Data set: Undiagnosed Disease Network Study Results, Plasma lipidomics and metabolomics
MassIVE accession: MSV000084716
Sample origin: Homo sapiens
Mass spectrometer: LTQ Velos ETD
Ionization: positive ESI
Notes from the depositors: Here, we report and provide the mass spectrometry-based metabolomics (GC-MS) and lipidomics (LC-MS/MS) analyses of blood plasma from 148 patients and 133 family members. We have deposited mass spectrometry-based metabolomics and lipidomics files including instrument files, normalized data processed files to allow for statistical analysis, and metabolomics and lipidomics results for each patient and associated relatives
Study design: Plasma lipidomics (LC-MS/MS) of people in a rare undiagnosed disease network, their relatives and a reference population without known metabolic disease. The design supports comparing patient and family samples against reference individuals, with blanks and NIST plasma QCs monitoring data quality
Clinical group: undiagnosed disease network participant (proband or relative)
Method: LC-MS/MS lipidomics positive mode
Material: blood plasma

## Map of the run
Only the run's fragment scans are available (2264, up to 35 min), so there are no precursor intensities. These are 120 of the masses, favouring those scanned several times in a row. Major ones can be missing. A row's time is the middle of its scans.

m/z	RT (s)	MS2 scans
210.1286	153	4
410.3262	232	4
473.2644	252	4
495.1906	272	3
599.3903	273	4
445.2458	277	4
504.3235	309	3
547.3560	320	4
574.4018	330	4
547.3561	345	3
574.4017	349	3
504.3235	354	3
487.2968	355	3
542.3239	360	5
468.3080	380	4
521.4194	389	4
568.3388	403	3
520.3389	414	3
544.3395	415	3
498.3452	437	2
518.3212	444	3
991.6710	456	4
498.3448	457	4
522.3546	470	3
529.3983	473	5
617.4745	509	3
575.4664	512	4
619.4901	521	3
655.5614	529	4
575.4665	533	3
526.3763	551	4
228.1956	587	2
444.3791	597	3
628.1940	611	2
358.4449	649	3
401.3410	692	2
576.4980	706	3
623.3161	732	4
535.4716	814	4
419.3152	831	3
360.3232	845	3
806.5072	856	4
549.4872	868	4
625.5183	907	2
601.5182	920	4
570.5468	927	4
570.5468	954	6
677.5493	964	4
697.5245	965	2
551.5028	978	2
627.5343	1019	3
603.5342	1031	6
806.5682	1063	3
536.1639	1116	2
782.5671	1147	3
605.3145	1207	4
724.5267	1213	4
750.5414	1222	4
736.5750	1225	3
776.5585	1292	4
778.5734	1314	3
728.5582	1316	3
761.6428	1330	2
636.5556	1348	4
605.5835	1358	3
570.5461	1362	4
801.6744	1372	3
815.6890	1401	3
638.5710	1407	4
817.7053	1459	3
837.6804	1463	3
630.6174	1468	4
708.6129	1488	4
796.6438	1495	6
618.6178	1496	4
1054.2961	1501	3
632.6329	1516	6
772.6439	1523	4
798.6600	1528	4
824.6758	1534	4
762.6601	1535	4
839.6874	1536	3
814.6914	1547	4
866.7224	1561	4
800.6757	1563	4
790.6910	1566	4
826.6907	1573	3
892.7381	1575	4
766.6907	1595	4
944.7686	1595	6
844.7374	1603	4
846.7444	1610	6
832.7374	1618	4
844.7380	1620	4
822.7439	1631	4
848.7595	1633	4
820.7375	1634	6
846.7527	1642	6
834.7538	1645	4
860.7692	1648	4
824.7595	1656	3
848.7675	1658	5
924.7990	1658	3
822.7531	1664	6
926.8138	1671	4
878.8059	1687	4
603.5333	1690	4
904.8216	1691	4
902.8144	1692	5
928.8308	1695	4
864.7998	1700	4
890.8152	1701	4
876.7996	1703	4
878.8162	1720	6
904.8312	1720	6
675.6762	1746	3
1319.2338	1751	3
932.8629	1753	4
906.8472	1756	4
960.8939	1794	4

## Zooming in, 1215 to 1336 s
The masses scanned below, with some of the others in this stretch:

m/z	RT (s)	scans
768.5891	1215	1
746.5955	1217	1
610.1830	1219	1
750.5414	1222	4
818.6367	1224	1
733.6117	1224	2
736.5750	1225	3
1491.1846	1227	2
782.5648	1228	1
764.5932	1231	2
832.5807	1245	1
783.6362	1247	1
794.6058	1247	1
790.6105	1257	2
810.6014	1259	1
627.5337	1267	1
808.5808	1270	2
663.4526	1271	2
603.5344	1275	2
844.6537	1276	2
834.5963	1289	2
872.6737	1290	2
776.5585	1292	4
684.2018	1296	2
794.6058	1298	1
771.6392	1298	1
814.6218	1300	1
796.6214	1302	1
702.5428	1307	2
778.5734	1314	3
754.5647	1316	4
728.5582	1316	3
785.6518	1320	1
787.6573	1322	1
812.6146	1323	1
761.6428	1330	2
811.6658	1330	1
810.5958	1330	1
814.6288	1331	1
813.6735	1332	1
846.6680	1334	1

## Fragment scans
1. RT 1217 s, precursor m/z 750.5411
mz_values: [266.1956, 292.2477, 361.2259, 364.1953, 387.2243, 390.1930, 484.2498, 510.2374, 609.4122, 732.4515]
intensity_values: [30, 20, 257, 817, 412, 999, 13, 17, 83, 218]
Best ion formula, uncertain: C43H77NO7P+. This scan alone may not settle the call. Estimated probability 0.73.
Annotated peaks:
361.2259 C21H31NO4+•

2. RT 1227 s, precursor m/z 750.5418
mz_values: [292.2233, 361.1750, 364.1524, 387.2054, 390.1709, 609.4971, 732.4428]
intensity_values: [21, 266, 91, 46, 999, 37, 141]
Composition C43H77NO7P+; not identified further. This scan alone may not settle the call.

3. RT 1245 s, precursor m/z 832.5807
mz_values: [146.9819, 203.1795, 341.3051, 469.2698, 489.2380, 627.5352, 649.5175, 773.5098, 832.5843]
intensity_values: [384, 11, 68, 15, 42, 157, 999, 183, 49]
A weak lead: PC 38:4, C46H84NO8P, [M+Na]+. Estimated probability 0.50.
Annotated peaks:
146.9819 C2H5NaO4P+
341.3051 C21H41O3+
489.2380 C25H39NaO6P+
627.5352 C41H71O4+
773.5098 C43H75NaO8P+ (loss of C3H9N)
832.5843 precursor

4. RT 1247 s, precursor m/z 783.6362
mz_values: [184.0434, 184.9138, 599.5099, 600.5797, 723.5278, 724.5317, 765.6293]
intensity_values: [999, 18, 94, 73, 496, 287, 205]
Ion C45H88N2O6P+, likely [M+H]+ of C45H87N2O6P; structure open. This scan alone may not settle the call. Estimated probability 0.83.
Annotated peaks:
765.6293 C45H86N2O5P+ (loss of H2O)

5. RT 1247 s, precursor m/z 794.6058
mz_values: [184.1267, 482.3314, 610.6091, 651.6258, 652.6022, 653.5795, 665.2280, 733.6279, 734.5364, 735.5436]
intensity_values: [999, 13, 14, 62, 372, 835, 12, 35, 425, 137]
Best ion formula, uncertain: C46H85NO7P+. This scan alone may not settle the call.

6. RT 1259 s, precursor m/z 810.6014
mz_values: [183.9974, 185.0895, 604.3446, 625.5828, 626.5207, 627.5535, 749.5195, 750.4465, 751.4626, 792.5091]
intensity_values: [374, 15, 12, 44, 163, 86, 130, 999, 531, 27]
Best ion formula, uncertain: C46H85NO8P+. This scan alone may not settle the call. Much of the strong signal is not assigned to this ion.

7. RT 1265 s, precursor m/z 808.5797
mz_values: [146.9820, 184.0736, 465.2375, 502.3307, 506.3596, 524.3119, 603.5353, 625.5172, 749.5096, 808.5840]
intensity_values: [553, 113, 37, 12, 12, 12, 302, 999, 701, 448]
Best ion formula, uncertain: C44H84NNaO8P+. Estimated probability 0.64.
Annotated peaks:
146.9820 C2H5NaO4P+
603.5353 C39H71O4+
749.5096 C41H75NaO8P+ (loss of C3H9N)
808.5840 precursor

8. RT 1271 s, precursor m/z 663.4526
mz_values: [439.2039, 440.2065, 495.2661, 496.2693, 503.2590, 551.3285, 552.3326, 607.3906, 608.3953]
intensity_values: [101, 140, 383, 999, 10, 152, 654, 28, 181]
Likely Tris(2,4-di-tert-butylphenyl)phosphate, CC(C)(C)c1ccc(OP(=O)(Oc2ccc(C(C)(C)C)cc2C(C)(C)C)Oc2ccc(C(C)(C)C)cc2C(C)(C)C)c(C(C)(C)C)c1 (C42H63O4P, [M+H]+).

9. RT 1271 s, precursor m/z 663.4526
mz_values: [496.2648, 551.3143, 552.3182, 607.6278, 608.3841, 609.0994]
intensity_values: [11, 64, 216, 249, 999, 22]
Composition C42H64O4P+; not identified further. This scan alone may not settle the call. Much of the strong signal is not assigned to this ion.

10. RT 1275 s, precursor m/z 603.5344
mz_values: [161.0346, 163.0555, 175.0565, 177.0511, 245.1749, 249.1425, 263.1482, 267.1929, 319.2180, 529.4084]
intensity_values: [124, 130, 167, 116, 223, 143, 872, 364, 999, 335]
Composition C39H71O4+; not identified further. This scan alone may not settle the call. Much of the strong signal is not assigned to this ion.

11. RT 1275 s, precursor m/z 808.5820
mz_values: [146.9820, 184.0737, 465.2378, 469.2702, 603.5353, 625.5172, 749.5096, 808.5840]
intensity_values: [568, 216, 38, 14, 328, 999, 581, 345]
Best ion formula, uncertain: C44H84NNaO8P+. Estimated probability 0.64.
Annotated peaks:
146.9820 C2H5NaO4P+
603.5353 C39H71O4+
749.5096 C41H75NaO8P+ (loss of C3H9N)
808.5840 precursor

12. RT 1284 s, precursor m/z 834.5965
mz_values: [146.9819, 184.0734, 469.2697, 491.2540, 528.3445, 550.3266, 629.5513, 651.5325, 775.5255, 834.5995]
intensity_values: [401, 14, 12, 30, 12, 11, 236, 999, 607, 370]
Best ion formula, uncertain: C46H86NNaO8P+. Estimated probability 0.59.
Annotated peaks:
146.9819 C2H5NaO4P+
629.5513 C41H73O4+
775.5255 C43H77NaO8P+ (loss of C3H9N)
834.5995 precursor

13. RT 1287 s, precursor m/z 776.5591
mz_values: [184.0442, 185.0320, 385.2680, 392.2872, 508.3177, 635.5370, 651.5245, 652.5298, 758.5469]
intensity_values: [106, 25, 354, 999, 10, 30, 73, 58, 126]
Best ion formula, uncertain: C45H79NO7P+.

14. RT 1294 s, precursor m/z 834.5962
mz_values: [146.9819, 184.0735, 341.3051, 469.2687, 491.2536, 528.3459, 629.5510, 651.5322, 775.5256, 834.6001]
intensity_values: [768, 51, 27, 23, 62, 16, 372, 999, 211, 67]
Best ion formula, uncertain: C46H86NNaO8P+. Estimated probability 0.59.
Annotated peaks:
146.9819 C2H5NaO4P+
491.2536 C25H41NaO6P+
629.5510 C41H73O4+
775.5256 C43H77NaO8P+ (loss of C3H9N)
834.6001 precursor

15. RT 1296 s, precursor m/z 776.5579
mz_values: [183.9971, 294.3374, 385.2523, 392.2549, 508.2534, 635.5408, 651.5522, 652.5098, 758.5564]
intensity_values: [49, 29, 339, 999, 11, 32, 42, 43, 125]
Best ion formula, uncertain: C45H79NO7P+.

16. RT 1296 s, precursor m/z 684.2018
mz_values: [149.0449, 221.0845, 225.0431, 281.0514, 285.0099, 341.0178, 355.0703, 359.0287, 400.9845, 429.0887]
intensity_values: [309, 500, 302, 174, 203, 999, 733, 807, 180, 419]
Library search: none. No formula scored well. Fragments with one fitting formula: 149.0449 C5H9O5+.

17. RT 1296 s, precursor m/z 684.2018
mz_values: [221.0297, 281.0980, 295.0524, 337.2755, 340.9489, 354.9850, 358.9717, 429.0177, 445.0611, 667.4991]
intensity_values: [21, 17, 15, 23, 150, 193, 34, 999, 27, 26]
Likely siloxane background ion. This scan alone may not settle the call. Estimated probability 0.93.

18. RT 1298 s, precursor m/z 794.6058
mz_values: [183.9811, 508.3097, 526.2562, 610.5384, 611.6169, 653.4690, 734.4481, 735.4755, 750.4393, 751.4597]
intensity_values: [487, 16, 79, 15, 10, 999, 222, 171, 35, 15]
Best ion formula, uncertain: C46H85NO7P+. This scan alone may not settle the call. Much of the strong signal is not assigned to this ion.

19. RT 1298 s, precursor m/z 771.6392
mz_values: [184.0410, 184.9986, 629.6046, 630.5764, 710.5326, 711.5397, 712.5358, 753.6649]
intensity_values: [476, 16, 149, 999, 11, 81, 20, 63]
Best ion formula, uncertain: C44H88N2O6P+. This scan alone may not settle the call.

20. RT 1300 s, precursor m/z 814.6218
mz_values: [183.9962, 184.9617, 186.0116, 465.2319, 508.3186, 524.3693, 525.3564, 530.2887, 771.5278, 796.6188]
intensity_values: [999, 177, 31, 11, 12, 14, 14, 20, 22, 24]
Best ion formula, uncertain: C46H87NO8P+. The selected precursor is its M+2 isotope peak.

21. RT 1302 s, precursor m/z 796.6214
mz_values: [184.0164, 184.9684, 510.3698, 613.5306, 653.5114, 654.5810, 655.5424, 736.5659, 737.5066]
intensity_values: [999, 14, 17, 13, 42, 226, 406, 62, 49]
Best ion formula, uncertain: C46H87NO7P+. This scan alone may not settle the call. Estimated probability 0.81.
Annotated peaks:
184.0164 C7H7NO3P+
654.5810 C43H76NO3+
655.5424 C39H76O5P+
736.5659 C43H79NO6P+ (loss of C3H8O)

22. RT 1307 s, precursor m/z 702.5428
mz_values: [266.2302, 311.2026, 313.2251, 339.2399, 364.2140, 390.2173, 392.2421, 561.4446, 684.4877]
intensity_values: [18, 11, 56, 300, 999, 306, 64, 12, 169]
Composition C39H77NO7P+; not identified further. This scan alone may not settle the call.

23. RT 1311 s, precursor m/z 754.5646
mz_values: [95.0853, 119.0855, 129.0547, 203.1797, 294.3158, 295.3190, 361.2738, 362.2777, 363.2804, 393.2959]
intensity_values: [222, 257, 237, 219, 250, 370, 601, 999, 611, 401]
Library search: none. No formula scored well. Fragments with one fitting formula: 129.0547 C6H9O3+, 119.0855 C9H11+, 95.0853 C7H11+.

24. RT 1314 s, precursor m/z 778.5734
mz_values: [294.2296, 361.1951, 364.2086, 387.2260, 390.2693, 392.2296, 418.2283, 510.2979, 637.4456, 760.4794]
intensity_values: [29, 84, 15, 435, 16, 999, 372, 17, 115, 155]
Composition C45H81NO7P+; not identified further. This scan alone may not settle the call.

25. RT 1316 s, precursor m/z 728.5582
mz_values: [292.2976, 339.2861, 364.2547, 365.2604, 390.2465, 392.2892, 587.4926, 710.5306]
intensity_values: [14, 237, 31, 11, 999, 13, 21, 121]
Best ion formula, uncertain: C41H79NO7P+. This scan alone may not settle the call. Estimated probability 0.70.

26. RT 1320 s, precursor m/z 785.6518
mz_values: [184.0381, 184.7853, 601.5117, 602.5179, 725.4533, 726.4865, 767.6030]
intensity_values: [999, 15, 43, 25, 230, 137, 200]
Best ion formula, uncertain: C45H90N2O6P+.

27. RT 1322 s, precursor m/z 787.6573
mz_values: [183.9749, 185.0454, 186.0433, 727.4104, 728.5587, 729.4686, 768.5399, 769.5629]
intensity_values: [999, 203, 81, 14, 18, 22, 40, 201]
Best ion formula, uncertain: C45H90N2O6P+. The selected precursor is its M+2 isotope peak.

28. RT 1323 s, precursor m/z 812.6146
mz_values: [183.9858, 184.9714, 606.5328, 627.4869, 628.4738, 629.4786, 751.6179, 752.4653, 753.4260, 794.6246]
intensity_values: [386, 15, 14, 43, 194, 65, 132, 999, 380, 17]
Best ion formula, uncertain: C46H87NO8P+. This scan alone may not settle the call. Much of the strong signal is not assigned to this ion.

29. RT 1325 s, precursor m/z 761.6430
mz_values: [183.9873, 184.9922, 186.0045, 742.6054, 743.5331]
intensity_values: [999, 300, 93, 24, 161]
Best ion formula, uncertain: C43H88N2O6P+. The selected precursor is its M+2 isotope peak.

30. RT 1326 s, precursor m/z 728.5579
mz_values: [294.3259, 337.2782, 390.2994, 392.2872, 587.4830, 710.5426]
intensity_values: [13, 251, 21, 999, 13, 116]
Best ion formula, uncertain: C41H79NO7P+. This scan alone may not settle the call.

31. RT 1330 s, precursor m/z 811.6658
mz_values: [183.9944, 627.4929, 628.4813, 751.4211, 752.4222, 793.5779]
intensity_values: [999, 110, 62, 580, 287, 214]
Best ion formula, uncertain: C47H92N2O6P+. This scan alone may not settle the call.

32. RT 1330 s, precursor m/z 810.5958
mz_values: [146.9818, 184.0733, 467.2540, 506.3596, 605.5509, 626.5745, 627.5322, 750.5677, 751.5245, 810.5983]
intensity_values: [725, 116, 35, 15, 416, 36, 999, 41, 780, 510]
Best ion formula, uncertain: C44H86NNaO8P+. This scan alone may not settle the call. Estimated probability 0.74.
Annotated peaks:
146.9818 C2H5NaO4P+
605.5509 C39H73O4+
627.5322 C39H72NaO4+
751.5245 C41H77NaO8P+ (loss of C3H9N)
810.5983 precursor

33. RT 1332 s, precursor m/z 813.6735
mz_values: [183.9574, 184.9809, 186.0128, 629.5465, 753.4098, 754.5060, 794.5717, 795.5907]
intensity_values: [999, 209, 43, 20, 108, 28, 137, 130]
Best ion formula, uncertain: C47H92N2O6P+. The selected precursor is its M+2 isotope peak.

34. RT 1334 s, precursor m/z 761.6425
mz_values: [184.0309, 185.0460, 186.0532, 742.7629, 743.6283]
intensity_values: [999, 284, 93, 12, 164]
Best ion formula, uncertain: C43H88N2O6P+. The selected precursor is its M+2 isotope peak. Estimated probability 0.55.

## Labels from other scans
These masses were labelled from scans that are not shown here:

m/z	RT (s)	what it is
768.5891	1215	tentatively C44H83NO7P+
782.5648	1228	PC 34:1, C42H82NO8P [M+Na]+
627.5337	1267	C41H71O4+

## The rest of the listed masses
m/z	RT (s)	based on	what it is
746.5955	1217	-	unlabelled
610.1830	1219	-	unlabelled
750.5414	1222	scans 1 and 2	tentatively C43H77NO7P+
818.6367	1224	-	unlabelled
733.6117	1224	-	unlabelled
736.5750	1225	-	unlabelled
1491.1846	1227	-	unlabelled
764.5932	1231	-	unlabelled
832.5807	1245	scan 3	tentatively PC 38:4, C46H84NO8P [M+Na]+
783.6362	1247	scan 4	probably C45H87N2O6P [M+H]+
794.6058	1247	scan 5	tentatively C46H85NO7P+
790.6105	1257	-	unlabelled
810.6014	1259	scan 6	tentatively C46H85NO8P+ (the spectrum may be mixed)
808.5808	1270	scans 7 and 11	tentatively C44H84NNaO8P+
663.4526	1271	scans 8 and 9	likely Tris(2,4-di-tert-butylphenyl)phosphate, C42H63O4P [M+H]+, usually a lab contaminant
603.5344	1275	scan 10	probably C39H71O4+ (the spectrum may be mixed)
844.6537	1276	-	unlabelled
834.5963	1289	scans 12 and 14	tentatively C46H86NNaO8P+
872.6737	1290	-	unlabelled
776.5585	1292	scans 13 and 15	tentatively C45H79NO7P+
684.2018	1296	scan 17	probably a siloxane background ion
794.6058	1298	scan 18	tentatively C46H85NO7P+ (the spectrum may be mixed)
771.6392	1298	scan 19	tentatively C44H88N2O6P+
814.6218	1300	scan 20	perhaps an isotope peak of C46H87NO8P+
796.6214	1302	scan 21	tentatively C46H87NO7P+
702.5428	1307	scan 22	probably C39H77NO7P+
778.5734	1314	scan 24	probably C45H81NO7P+
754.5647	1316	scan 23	unlabelled
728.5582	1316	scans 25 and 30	tentatively C41H79NO7P+
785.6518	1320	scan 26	tentatively C45H90N2O6P+
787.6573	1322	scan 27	perhaps an isotope peak of C45H90N2O6P+
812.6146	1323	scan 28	tentatively C46H87NO8P+ (the spectrum may be mixed)
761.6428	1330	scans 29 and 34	perhaps an isotope peak of C43H88N2O6P+
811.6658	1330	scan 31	tentatively C47H92N2O6P+
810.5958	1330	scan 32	tentatively C44H86NNaO8P+
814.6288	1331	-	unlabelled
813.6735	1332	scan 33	perhaps an isotope peak of C47H92N2O6P+
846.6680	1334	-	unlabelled